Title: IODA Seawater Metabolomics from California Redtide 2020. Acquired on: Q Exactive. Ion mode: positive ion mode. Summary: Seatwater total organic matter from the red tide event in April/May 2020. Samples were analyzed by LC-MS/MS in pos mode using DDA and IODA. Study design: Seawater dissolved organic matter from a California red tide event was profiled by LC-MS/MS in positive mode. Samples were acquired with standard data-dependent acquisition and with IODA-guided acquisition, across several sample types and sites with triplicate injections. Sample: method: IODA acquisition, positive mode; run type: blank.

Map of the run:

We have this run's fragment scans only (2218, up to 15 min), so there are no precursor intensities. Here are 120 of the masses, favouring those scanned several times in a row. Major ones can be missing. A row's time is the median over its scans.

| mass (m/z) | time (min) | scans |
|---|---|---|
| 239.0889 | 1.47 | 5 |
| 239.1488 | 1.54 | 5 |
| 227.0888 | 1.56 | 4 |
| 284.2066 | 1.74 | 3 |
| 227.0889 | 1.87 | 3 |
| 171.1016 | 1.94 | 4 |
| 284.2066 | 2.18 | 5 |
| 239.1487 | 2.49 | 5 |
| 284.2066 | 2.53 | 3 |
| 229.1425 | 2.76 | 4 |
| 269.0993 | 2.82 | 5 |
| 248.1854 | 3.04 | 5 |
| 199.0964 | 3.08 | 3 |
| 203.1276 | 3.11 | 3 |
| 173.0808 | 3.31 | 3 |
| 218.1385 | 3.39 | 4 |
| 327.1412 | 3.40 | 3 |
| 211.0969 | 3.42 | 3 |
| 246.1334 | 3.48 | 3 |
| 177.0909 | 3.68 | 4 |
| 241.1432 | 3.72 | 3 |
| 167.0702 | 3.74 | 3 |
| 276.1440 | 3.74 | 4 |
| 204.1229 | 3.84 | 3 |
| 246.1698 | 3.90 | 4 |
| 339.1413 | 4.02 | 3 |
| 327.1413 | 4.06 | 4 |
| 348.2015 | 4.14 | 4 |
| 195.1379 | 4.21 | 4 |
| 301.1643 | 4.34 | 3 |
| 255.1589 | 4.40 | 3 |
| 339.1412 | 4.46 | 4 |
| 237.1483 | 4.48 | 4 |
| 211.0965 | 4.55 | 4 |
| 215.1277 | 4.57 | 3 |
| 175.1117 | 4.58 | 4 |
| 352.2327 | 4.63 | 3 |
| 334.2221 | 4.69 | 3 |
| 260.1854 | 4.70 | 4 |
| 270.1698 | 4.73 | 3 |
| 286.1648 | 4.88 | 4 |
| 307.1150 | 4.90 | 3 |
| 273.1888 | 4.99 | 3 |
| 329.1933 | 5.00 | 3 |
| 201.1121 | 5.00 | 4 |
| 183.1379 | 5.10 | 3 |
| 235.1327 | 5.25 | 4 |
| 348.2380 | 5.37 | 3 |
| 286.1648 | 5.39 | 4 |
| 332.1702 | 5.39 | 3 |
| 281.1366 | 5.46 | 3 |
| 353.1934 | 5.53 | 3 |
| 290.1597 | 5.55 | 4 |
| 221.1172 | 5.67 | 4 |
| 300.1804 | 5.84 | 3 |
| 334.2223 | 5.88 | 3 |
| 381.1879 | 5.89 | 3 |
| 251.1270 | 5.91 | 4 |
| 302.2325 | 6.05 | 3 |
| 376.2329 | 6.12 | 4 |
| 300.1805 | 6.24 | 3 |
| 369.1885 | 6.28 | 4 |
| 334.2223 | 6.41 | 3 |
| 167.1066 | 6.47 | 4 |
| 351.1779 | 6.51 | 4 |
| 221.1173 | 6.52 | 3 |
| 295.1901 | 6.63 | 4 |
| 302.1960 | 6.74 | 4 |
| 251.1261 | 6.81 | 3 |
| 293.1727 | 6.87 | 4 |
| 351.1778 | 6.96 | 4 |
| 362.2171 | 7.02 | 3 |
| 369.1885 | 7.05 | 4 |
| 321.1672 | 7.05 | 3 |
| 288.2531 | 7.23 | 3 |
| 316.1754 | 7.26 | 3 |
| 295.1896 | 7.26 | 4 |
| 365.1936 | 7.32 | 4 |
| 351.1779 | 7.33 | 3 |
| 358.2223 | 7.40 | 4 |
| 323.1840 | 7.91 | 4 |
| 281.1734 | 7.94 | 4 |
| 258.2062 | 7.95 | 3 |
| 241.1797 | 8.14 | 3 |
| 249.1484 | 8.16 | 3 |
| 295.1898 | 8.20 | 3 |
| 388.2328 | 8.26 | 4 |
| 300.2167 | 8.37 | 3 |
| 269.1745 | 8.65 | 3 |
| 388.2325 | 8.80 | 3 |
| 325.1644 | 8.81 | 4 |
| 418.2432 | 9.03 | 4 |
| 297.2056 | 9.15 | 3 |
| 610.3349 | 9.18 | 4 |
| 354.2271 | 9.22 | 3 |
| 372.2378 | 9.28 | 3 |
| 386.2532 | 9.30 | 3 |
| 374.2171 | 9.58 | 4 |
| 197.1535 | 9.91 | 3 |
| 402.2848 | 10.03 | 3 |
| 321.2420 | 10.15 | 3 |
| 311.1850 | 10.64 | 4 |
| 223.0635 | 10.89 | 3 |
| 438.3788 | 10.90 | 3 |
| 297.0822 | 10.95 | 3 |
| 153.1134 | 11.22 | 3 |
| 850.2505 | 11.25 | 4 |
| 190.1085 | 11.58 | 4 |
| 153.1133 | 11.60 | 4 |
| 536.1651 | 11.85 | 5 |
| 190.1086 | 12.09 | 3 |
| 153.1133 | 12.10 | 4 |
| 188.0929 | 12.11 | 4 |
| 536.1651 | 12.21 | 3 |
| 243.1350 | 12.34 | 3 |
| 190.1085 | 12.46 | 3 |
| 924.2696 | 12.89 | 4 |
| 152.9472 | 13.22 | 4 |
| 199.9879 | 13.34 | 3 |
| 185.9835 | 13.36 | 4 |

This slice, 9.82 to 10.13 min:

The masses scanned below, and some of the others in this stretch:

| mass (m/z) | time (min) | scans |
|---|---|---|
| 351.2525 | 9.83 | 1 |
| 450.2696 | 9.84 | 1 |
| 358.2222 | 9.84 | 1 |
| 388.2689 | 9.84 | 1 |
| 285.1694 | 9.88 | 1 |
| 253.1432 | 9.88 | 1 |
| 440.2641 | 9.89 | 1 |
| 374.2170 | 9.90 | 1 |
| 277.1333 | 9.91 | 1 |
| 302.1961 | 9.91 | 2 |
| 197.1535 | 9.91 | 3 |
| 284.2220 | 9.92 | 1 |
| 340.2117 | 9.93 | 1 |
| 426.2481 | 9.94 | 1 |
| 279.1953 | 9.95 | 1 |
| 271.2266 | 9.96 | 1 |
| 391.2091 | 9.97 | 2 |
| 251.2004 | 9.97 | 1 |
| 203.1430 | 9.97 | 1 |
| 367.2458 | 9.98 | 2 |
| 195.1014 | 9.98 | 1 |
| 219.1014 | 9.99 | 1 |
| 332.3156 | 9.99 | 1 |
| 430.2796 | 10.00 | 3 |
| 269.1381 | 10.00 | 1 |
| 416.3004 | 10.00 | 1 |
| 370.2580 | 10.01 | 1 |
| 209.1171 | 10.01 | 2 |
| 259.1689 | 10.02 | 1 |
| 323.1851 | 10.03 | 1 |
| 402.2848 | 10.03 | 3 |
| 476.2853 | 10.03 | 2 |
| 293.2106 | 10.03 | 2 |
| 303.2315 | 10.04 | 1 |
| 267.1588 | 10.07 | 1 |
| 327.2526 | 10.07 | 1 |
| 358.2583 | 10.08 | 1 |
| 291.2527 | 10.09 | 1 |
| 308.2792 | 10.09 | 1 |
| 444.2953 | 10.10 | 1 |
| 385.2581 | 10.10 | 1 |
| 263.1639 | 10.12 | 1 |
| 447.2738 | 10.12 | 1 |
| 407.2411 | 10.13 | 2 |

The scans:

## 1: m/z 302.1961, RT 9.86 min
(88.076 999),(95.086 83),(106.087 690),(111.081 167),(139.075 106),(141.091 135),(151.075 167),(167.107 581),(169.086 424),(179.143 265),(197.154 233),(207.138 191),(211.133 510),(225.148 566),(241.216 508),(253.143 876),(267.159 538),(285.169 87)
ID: The ion is C15H28NO5+. Estimated probability 1.00.
Peak assignments:
- 95.086 = C7H11+
- 111.081 = C7H11O+
- 141.091 = C8H13O2+
- 151.075 = C9H11O2+
- 167.107 = C10H15O2+
- 169.086 = C9H13O3+
- 179.143 = C12H19O+
- 197.154 = C12H21O2+
- 207.138 = C13H19O2+
- 211.133 = C12H19O3+
- 225.148 = C13H21O3+
- 253.143 = C14H21O4+
- 267.159 = C15H23O4+
- 285.169 = C15H25O5+

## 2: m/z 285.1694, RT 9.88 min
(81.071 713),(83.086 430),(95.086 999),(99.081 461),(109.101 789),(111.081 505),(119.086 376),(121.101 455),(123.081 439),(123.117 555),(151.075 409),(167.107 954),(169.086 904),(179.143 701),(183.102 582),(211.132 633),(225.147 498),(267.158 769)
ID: Likely formula C15H24O5 ([M+H]+, ion C15H25O5+). Estimated probability 0.89.
Peak assignments:
- 81.071 = C6H9+
- 83.086 = C6H11+
- 95.086 = C7H11+
- 99.081 = C6H11O+
- 109.101 = C8H13+
- 111.081 = C7H11O+
- 119.086 = C9H11+
- 123.117 = C9H15+
- 151.075 = C9H11O2+
- 167.107 = C10H15O2+
- 169.086 = C9H13O3+
- 179.143 = C12H19O+
- 183.102 = C10H15O3+
- 211.132 = C12H19O3+

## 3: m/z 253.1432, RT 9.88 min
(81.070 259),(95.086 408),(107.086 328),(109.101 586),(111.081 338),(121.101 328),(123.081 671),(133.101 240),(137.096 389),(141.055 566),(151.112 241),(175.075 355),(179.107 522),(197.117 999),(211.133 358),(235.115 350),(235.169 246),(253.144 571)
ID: Likely formula C14H20O4 ([M+H]+, ion C14H21O4+). Estimated probability 0.83.
Peak assignments:
- 81.070 = C6H9+
- 95.086 = C7H11+
- 107.086 = C8H11+
- 109.101 = C8H13+
- 111.081 = C7H11O+
- 133.101 = C10H13+
- 141.055 = C7H9O3+
- 151.112 = C10H15O+
- 175.075 = C11H11O2+
- 179.107 = C11H15O2+
- 197.117 = C11H17O3+
- 211.133 = C12H19O3+
- 253.144 = precursor

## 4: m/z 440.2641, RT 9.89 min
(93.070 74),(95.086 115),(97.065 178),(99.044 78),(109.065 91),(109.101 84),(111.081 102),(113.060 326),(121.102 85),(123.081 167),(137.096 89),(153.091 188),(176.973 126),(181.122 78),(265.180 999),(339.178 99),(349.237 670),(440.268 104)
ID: Ion formula probably C23H38NO7+. Estimated probability 0.82.
Peak assignments:
- 93.070 = C7H9+
- 95.086 = C7H11+
- 97.065 = C6H9O+
- 99.044 = C5H7O2+
- 109.065 = C7H9O+
- 109.101 = C8H13+
- 111.081 = C7H11O+
- 113.060 = C6H9O2+
- 153.091 = C9H13O2+
- 181.122 = C11H17O2+
- 265.180 = C16H25O3+
- 349.237 = C21H33O4+
- 440.268 = precursor

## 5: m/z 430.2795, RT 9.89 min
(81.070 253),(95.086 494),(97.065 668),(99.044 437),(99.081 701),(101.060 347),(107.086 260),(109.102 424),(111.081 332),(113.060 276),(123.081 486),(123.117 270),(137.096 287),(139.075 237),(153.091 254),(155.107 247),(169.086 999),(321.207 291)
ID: Likely formula C22H36O7 ([M+NH4]+, ion C22H40NO7+). Estimated probability 0.93.
Peak assignments:
- 81.070 = C6H9+
- 95.086 = C7H11+
- 97.065 = C6H9O+
- 99.044 = C5H7O2+
- 99.081 = C6H11O+
- 101.060 = C5H9O2+
- 107.086 = C8H11+
- 109.102 = C8H13+
- 111.081 = C7H11O+
- 113.060 = C6H9O2+
- 123.117 = C9H15+
- 153.091 = C9H13O2+
- 155.107 = C9H15O2+
- 169.086 = C9H13O3+
- 321.207 = C19H29O4+

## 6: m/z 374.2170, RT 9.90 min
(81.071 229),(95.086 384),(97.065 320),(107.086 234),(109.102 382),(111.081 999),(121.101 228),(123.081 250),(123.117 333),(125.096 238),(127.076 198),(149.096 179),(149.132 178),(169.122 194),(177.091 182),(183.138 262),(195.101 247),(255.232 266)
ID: Likely formula C18H28O7 ([M+NH4]+, ion C18H32NO7+). A better scan would help confirm this. Estimated probability 0.75.
Peak assignments:
- 81.071 = C6H9+
- 95.086 = C7H11+
- 97.065 = C6H9O+
- 107.086 = C8H11+
- 109.102 = C8H13+
- 111.081 = C7H11O+
- 123.117 = C9H15+
- 125.096 = C8H13O+
- 127.076 = C7H11O2+
- 149.096 = C10H13O+
- 149.132 = C11H17+
- 169.122 = C10H17O2+
- 177.091 = C11H13O2+
- 183.138 = C11H19O2+
- 195.101 = C11H15O3+
- 255.232 = C16H31O2+

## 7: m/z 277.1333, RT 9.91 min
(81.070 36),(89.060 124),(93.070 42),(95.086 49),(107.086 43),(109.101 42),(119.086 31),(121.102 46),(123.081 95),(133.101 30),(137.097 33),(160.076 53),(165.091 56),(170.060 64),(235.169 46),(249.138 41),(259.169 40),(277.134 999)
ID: Fragments with one fitting formula: 133.101 C10H13+, 119.086 C9H11+, 109.101 C8H13+, 107.086 C8H11+, 95.086 C7H11+, 93.070 C7H9+, 89.060 C4H9O2+, 81.070 C6H9+. Often a marker: 89.060 (polyethylene glycol unit); isomers are possible. No confident formula. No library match.

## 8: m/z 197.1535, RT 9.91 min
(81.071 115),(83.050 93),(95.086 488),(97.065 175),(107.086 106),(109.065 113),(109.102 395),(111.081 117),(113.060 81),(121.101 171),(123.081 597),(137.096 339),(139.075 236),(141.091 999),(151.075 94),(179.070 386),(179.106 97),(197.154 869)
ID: The ion is C12H21O2+. Estimated probability 1.00.
Peak assignments:
- 81.071 = C6H9+
- 83.050 = C5H7O+
- 95.086 = C7H11+
- 97.065 = C6H9O+
- 107.086 = C8H11+
- 109.065 = C7H9O+
- 109.102 = C8H13+
- 111.081 = C7H11O+
- 113.060 = C6H9O2+
- 141.091 = C8H13O2+
- 197.154 = precursor

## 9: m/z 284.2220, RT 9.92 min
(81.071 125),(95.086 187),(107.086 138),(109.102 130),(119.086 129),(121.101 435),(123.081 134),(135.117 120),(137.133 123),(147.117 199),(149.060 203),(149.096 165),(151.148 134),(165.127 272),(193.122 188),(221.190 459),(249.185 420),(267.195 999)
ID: The ion is C16H30NO3+. Estimated probability 1.00.
Peak assignments:
- 81.071 = C6H9+
- 95.086 = C7H11+
- 107.086 = C8H11+
- 109.102 = C8H13+
- 119.086 = C9H11+
- 135.117 = C10H15+
- 137.133 = C10H17+
- 147.117 = C11H15+
- 149.060 = C9H9O2+
- 149.096 = C10H13O+
- 151.148 = C11H19+
- 165.127 = C11H17O+
- 221.190 = C15H25O+
- 249.185 = C16H25O2+
- 267.195 = C16H27O3+

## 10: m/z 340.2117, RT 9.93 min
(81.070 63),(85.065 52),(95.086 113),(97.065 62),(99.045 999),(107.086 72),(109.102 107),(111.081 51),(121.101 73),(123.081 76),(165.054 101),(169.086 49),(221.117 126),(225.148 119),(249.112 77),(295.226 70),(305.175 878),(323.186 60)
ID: Likely formula C18H26O5 ([M+NH4]+, ion C18H30NO5+). Estimated probability 0.95.
Peak assignments:
- 81.070 = C6H9+
- 85.065 = C5H9O+
- 95.086 = C7H11+
- 97.065 = C6H9O+
- 99.045 = C5H7O2+
- 107.086 = C8H11+
- 109.102 = C8H13+
- 111.081 = C7H11O+
- 165.054 = C9H9O3+
- 169.086 = C9H13O3+
- 225.148 = C13H21O3+
- 305.175 = C18H25O4+
- 323.186 = C18H27O5+

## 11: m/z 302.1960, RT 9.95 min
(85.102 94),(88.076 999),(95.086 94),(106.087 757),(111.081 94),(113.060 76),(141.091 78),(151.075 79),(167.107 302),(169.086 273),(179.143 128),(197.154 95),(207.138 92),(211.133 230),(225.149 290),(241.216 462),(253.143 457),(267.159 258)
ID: Elutes with scan 2, and the two masses fit one molecule, C15H24O5, as [M+H]+ there and [M+NH4]+ here. The ion is then C15H28NO5+.
Peak assignments:
- 85.102 = C6H13+
- 95.086 = C7H11+
- 111.081 = C7H11O+
- 113.060 = C6H9O2+
- 141.091 = C8H13O2+
- 151.075 = C9H11O2+
- 167.107 = C10H15O2+
- 169.086 = C9H13O3+
- 179.143 = C12H19O+
- 197.154 = C12H21O2+
- 207.138 = C13H19O2+
- 211.133 = C12H19O3+
- 225.149 = C13H21O3+
- 253.143 = C14H21O4+
- 267.159 = C15H23O4+

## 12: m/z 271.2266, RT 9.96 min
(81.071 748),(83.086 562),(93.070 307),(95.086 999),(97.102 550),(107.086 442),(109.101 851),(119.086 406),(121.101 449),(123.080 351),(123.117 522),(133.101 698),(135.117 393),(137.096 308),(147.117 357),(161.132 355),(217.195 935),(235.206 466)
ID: Likely formula C16H30O3 ([M+H]+, ion C16H31O3+). Estimated probability 0.90.
Peak assignments:
- 81.071 = C6H9+
- 83.086 = C6H11+
- 93.070 = C7H9+
- 95.086 = C7H11+
- 97.102 = C7H13+
- 107.086 = C8H11+
- 109.101 = C8H13+
- 119.086 = C9H11+
- 123.117 = C9H15+
- 133.101 = C10H13+
- 135.117 = C10H15+
- 147.117 = C11H15+
- 217.195 = C16H25+
- 235.206 = C16H27O+

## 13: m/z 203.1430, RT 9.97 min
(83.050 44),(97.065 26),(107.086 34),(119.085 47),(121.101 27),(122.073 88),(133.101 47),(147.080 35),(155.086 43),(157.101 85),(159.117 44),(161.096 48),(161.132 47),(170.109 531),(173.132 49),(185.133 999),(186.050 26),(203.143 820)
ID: The ion is C14H19O+. Estimated probability 1.00.
Peak assignments:
- 83.050 = C5H7O+
- 119.085 = C9H11+
- 133.101 = C10H13+
- 155.086 = C12H11+
- 157.101 = C12H13+
- 159.117 = C12H15+
- 161.096 = C11H13O+
- 161.132 = C12H17+
- 170.109 = C13H14+•
- 173.132 = C13H17+
- 185.133 = C14H17+
- 203.143 = precursor

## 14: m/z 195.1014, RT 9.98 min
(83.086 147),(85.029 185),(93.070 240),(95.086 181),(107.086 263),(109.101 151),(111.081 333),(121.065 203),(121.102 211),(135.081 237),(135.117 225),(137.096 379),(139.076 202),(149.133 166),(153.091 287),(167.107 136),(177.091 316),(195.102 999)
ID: The ion is C11H15O3+. Estimated probability 1.00.
Peak assignments:
- 83.086 = C6H11+
- 85.029 = C4H5O2+
- 93.070 = C7H9+
- 95.086 = C7H11+
- 107.086 = C8H11+
- 109.101 = C8H13+
- 111.081 = C7H11O+
- 121.065 = C8H9O+
- 135.081 = C9H11O+
- 153.091 = C9H13O2+
- 167.107 = C10H15O2+
- 177.091 = C11H13O2+
- 195.102 = precursor

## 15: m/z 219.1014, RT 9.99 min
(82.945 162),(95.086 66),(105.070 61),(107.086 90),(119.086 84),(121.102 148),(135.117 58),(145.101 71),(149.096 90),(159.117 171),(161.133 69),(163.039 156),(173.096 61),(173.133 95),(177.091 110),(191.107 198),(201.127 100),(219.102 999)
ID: The ion is C13H15O3+. Estimated probability 1.00.
Peak assignments:
- 95.086 = C7H11+
- 105.070 = C8H9+
- 107.086 = C8H11+
- 119.086 = C9H11+
- 135.117 = C10H15+
- 145.101 = C11H13+
- 149.096 = C10H13O+
- 163.039 = C9H7O3+
- 173.096 = C12H13O+
- 177.091 = C11H13O2+
- 191.107 = C12H15O2+
- 219.102 = precursor

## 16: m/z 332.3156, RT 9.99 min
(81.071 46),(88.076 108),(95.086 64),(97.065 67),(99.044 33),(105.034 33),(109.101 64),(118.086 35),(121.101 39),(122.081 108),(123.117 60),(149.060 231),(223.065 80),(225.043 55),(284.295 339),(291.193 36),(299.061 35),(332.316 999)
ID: Fragments with one fitting formula: 123.117 C9H15+, 122.081 C4H12NO3+, 118.086 C5H12NO2+, 109.101 C8H13+, 99.044 C5H7O2+, 97.065 C6H9O+, 95.086 C7H11+, 88.076 C4H10NO+, 81.071 C6H9+. No confident formula. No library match.

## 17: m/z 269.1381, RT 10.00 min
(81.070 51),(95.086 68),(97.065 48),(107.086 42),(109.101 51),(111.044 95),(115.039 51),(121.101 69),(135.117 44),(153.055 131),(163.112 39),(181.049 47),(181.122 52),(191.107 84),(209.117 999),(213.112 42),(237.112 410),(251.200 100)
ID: The ion is C14H21O5+. Estimated probability 1.00.
Peak assignments:
- 81.070 = C6H9+
- 95.086 = C7H11+
- 97.065 = C6H9O+
- 107.086 = C8H11+
- 109.101 = C8H13+
- 111.044 = C6H7O2+
- 115.039 = C5H7O3+
- 135.117 = C10H15+
- 153.055 = C8H9O3+
- 181.049 = C9H9O4+
- 181.122 = C11H17O2+
- 191.107 = C12H15O2+
- 209.117 = C12H17O3+
- 213.112 = C11H17O4+
- 237.112 = C13H17O4+

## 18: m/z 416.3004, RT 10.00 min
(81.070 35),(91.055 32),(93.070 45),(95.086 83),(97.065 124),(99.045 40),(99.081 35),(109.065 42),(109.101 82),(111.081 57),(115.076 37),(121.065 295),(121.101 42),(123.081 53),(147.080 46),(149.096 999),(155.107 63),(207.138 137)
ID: Ion formula probably C22H42NO6+. Estimated probability 0.67.
Peak assignments:
- 93.070 = C7H9+
- 95.086 = C7H11+
- 97.065 = C6H9O+
- 109.065 = C7H9O+
- 109.101 = C8H13+
- 111.081 = C7H11O+
- 121.065 = C8H9O+
- 147.080 = C10H11O+
- 149.096 = C10H13O+
- 155.107 = C9H15O2+
- 207.138 = C13H19O2+

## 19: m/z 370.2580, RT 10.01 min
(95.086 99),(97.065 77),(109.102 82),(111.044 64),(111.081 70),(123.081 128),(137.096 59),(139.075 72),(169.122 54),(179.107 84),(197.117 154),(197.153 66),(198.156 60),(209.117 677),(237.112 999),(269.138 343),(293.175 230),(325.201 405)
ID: Ion formula probably C20H36NO5+. Estimated probability 0.58.
Peak assignments:
- 95.086 = C7H11+
- 97.065 = C6H9O+
- 109.102 = C8H13+
- 111.044 = C6H7O2+
- 111.081 = C7H11O+
- 169.122 = C10H17O2+
- 179.107 = C11H15O2+
- 197.117 = C11H17O3+
- 209.117 = C12H17O3+
- 269.138 = C14H21O5+
- 293.175 = C17H25O4+
- 325.201 = C18H29O5+

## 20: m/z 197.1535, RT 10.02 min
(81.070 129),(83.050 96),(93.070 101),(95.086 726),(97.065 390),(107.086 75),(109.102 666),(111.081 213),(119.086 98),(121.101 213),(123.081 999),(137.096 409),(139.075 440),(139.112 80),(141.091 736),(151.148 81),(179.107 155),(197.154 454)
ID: The ion is C12H21O2+. Estimated probability 1.00.
Peak assignments:
- 81.070 = C6H9+
- 83.050 = C5H7O+
- 93.070 = C7H9+
- 95.086 = C7H11+
- 97.065 = C6H9O+
- 107.086 = C8H11+
- 109.102 = C8H13+
- 111.081 = C7H11O+
- 119.086 = C9H11+
- 139.112 = C9H15O+
- 141.091 = C8H13O2+
- 151.148 = C11H19+
- 197.154 = precursor

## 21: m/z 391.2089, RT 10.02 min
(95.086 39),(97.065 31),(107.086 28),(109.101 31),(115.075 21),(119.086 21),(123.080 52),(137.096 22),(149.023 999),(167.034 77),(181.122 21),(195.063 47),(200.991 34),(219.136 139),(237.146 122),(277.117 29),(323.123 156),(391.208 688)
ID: Likely formula C20H32O6 ([M+Na]+, ion C20H32NaO6+). Estimated probability 0.97.
Peak assignments:
- 149.023 = C8H5O3+
- 167.034 = C8H7O4+
- 195.063 = C8H12NaO4+
- 219.136 = C12H20NaO2+
- 237.146 = C12H22NaO3+
- 391.208 = precursor

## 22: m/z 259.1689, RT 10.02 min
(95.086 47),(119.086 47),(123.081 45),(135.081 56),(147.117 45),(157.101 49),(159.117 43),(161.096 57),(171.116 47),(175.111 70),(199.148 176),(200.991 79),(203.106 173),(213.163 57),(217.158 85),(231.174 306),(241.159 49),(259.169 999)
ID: The ion is C17H23O2+. Estimated probability 1.00.
Peak assignments:
- 95.086 = C7H11+
- 119.086 = C9H11+
- 135.081 = C9H11O+
- 147.117 = C11H15+
- 157.101 = C12H13+
- 159.117 = C12H15+
- 161.096 = C11H13O+
- 199.148 = C15H19+
- 203.106 = C13H15O2+
- 213.163 = C16H21+
- 217.158 = C15H21O+
- 231.174 = C16H23O+
- 241.159 = C17H21O+
- 259.169 = precursor

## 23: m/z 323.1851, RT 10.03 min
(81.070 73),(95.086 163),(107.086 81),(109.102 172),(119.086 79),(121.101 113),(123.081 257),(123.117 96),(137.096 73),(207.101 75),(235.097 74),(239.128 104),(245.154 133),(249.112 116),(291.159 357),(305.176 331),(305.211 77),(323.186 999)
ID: The ion is C18H27O5+. Estimated probability 0.97.
Peak assignments:
- 81.070 = C6H9+
- 95.086 = C7H11+
- 107.086 = C8H11+
- 109.102 = C8H13+
- 119.086 = C9H11+
- 123.117 = C9H15+
- 235.097 = C13H15O4+
- 239.128 = C13H19O4+
- 245.154 = C16H21O2+
- 249.112 = C14H17O4+
- 291.159 = C17H23O4+
- 305.176 = C18H25O4+
- 323.186 = precursor

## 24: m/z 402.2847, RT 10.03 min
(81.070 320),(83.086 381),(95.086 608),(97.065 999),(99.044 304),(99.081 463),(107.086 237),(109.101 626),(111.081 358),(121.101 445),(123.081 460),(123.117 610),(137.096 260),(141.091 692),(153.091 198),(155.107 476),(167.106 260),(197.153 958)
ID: Likely formula C21H36O6 ([M+NH4]+, ion C21H40NO6+). Estimated probability 0.85.
Peak assignments:
- 81.070 = C6H9+
- 83.086 = C6H11+
- 95.086 = C7H11+
- 97.065 = C6H9O+
- 99.044 = C5H7O2+
- 99.081 = C6H11O+
- 107.086 = C8H11+
- 109.101 = C8H13+
- 111.081 = C7H11O+
- 123.117 = C9H15+
- 141.091 = C8H13O2+
- 153.091 = C9H13O2+
- 155.107 = C9H15O2+
- 197.153 = C12H21O2+

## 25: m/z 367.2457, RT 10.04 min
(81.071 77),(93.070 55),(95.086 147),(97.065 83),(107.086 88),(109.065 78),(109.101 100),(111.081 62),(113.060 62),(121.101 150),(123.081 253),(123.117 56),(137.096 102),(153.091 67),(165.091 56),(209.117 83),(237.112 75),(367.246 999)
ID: Fragments with one fitting formula: 123.117 C9H15+, 113.060 C6H9O2+, 111.081 C7H11O+, 109.101 C8H13+, 109.065 C7H9O+, 107.086 C8H11+, 97.065 C6H9O+, 95.086 C7H11+, 93.070 C7H9+, 81.071 C6H9+. Formula candidates: C19H36NaO5+ 0.10. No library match. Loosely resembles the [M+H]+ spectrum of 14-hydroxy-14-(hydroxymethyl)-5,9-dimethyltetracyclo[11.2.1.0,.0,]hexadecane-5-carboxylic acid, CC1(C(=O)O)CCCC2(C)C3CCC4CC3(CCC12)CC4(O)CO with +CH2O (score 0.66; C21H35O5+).

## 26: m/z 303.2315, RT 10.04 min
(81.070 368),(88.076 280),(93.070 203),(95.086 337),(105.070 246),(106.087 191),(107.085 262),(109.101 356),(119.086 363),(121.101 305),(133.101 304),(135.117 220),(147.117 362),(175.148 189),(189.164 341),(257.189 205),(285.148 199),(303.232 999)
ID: The ion is C20H31O2+. Estimated probability 1.00.
Peak assignments:
- 81.070 = C6H9+
- 93.070 = C7H9+
- 95.086 = C7H11+
- 105.070 = C8H9+
- 107.085 = C8H11+
- 109.101 = C8H13+
- 119.086 = C9H11+
- 133.101 = C10H13+
- 135.117 = C10H15+
- 147.117 = C11H15+
- 175.148 = C13H19+
- 189.164 = C14H21+
- 303.232 = precursor

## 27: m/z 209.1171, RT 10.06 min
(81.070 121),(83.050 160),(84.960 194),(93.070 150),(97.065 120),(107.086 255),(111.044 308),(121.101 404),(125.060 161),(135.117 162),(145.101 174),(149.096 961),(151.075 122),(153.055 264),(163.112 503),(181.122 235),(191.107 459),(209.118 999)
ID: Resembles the [M+H-H2O]+ spectrum of 5-(6-Methyl-6-hydroxyheptyl)furan-2(5H)-one (CC(C)(O)CCCCCC1C=CC(=O)O1, m/z 195.1380); the precursor differs by +O -H2. Ion formula C12H17O3+. Treat the relationship as a lead only.
Peak assignments:
- 81.070 = C6H9+
- 83.050 = C5H7O+
- 93.070 = C7H9+
- 97.065 = C6H9O+
- 107.086 = C8H11+
- 111.044 = C6H7O2+
- 125.060 = C7H9O2+
- 135.117 = C10H15+
- 149.096 = C10H13O+
- 153.055 = C8H9O3+
- 163.112 = C11H15O+
- 191.107 = C12H15O2+
- 209.118 = precursor

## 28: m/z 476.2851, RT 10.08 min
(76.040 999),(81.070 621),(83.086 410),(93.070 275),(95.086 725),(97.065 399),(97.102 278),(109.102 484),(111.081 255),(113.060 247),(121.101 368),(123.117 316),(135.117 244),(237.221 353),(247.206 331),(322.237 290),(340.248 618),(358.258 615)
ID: The ion is C23H42NO9+. Estimated probability 0.92.
Peak assignments:
- 76.040 = C2H6NO2+
- 81.070 = C6H9+
- 83.086 = C6H11+
- 93.070 = C7H9+
- 95.086 = C7H11+
- 97.065 = C6H9O+
- 97.102 = C7H13+
- 109.102 = C8H13+
- 111.081 = C7H11O+
- 113.060 = C6H9O2+
- 123.117 = C9H15+
- 135.117 = C10H15+
- 247.206 = C17H27O+
- 340.248 = C19H34NO4+
- 358.258 = C19H36NO5+

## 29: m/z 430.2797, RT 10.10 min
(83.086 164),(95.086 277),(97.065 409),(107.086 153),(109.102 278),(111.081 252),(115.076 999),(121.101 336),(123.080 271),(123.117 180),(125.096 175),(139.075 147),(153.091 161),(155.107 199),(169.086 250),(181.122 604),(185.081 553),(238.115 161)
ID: Likely formula C22H36O7 ([M+NH4]+, ion C22H40NO7+). Estimated probability 0.93.
Peak assignments:
- 83.086 = C6H11+
- 95.086 = C7H11+
- 97.065 = C6H9O+
- 107.086 = C8H11+
- 109.102 = C8H13+
- 111.081 = C7H11O+
- 115.076 = C6H11O2+
- 123.117 = C9H15+
- 125.096 = C8H13O+
- 153.091 = C9H13O2+
- 155.107 = C9H15O2+
- 169.086 = C9H13O3+
- 181.122 = C11H17O2+
- 185.081 = C9H13O4+

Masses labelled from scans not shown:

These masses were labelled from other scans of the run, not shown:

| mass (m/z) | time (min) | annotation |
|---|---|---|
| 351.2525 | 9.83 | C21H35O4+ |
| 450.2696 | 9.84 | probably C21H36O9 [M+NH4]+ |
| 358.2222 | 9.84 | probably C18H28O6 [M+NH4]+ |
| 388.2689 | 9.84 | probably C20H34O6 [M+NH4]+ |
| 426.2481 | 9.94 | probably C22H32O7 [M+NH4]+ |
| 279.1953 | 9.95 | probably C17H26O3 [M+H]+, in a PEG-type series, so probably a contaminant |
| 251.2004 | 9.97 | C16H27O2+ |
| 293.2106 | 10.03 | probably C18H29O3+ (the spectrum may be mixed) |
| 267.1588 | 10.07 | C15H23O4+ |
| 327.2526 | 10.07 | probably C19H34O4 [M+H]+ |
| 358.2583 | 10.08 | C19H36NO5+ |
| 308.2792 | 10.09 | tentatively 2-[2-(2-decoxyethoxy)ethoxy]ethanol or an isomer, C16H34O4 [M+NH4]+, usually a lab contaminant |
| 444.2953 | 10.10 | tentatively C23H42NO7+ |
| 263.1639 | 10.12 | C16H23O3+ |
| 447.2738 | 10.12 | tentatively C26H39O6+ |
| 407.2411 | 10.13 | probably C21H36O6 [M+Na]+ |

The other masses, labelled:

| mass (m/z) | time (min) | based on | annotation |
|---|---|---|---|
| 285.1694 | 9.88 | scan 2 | probably C15H24O5 [M+H]+ |
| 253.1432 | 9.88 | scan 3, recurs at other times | probably C14H20O4 [M+H]+ (perhaps background, or a peak's tail) |
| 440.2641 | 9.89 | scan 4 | tentatively C23H38NO7+ |
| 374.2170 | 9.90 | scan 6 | probably C18H28O7 [M+NH4]+ |
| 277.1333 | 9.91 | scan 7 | no label |
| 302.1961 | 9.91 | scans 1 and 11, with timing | probably [M+NH4]+ of the molecule that gives 285.1694 (C15H24O5) |
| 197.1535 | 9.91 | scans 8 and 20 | C12H21O2+ |
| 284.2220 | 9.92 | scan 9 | C16H30NO3+ |
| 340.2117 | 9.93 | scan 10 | probably C18H26O5 [M+NH4]+ |
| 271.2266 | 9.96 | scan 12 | probably C16H30O3 [M+H]+ |
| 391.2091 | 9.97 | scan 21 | probably C20H32O6 [M+Na]+ |
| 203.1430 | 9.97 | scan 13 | C14H19O+ |
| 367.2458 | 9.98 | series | likely an ethoxylated polymer, in a series 44.026 Da apart in neutral mass |
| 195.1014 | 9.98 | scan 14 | C11H15O3+ |
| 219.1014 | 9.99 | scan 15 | C13H15O3+ |
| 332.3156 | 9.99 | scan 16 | no label |
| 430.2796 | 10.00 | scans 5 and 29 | probably C22H36O7 [M+NH4]+ |
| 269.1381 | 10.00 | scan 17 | C14H21O5+ |
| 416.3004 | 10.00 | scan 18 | tentatively C22H42NO6+ |
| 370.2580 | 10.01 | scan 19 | tentatively C20H36NO5+ |
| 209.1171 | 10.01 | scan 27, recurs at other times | C12H17O3+ (perhaps background, or a peak's tail) |
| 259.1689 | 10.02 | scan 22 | C17H23O2+ |
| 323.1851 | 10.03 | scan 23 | C18H27O5+ |
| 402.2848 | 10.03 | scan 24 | probably C21H36O6 [M+NH4]+ |
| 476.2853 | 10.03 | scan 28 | C23H42NO9+ |
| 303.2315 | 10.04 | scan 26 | C20H31O2+ |
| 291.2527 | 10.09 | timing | probably [M+H]+ of the molecule that gives 308.2792 (tentatively 2-[2-(2-decoxyethoxy)ethoxy]ethanol or an isomer), usually a lab contaminant |
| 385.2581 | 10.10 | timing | probably [M+H]+ of the molecule that gives 402.2848 (C21H36O6) |

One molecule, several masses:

- At 9.88 min, 2 masses probably come from one molecule, C15H24O5: 285.1694 [M+H]+ and 302.1961 [M+NH4]+.
- At 10.03 min, 2 masses probably come from one molecule, C21H36O6: 402.2848 [M+NH4]+ and 385.2581 [M+H]+.
- At 10.09 min, 2 masses probably come from one molecule, tentatively 2-[2-(2-decoxyethoxy)ethoxy]ethanol or an isomer (C16H34O4), usually a lab contaminant: 308.2792 [M+NH4]+ and 291.2527 [M+H]+.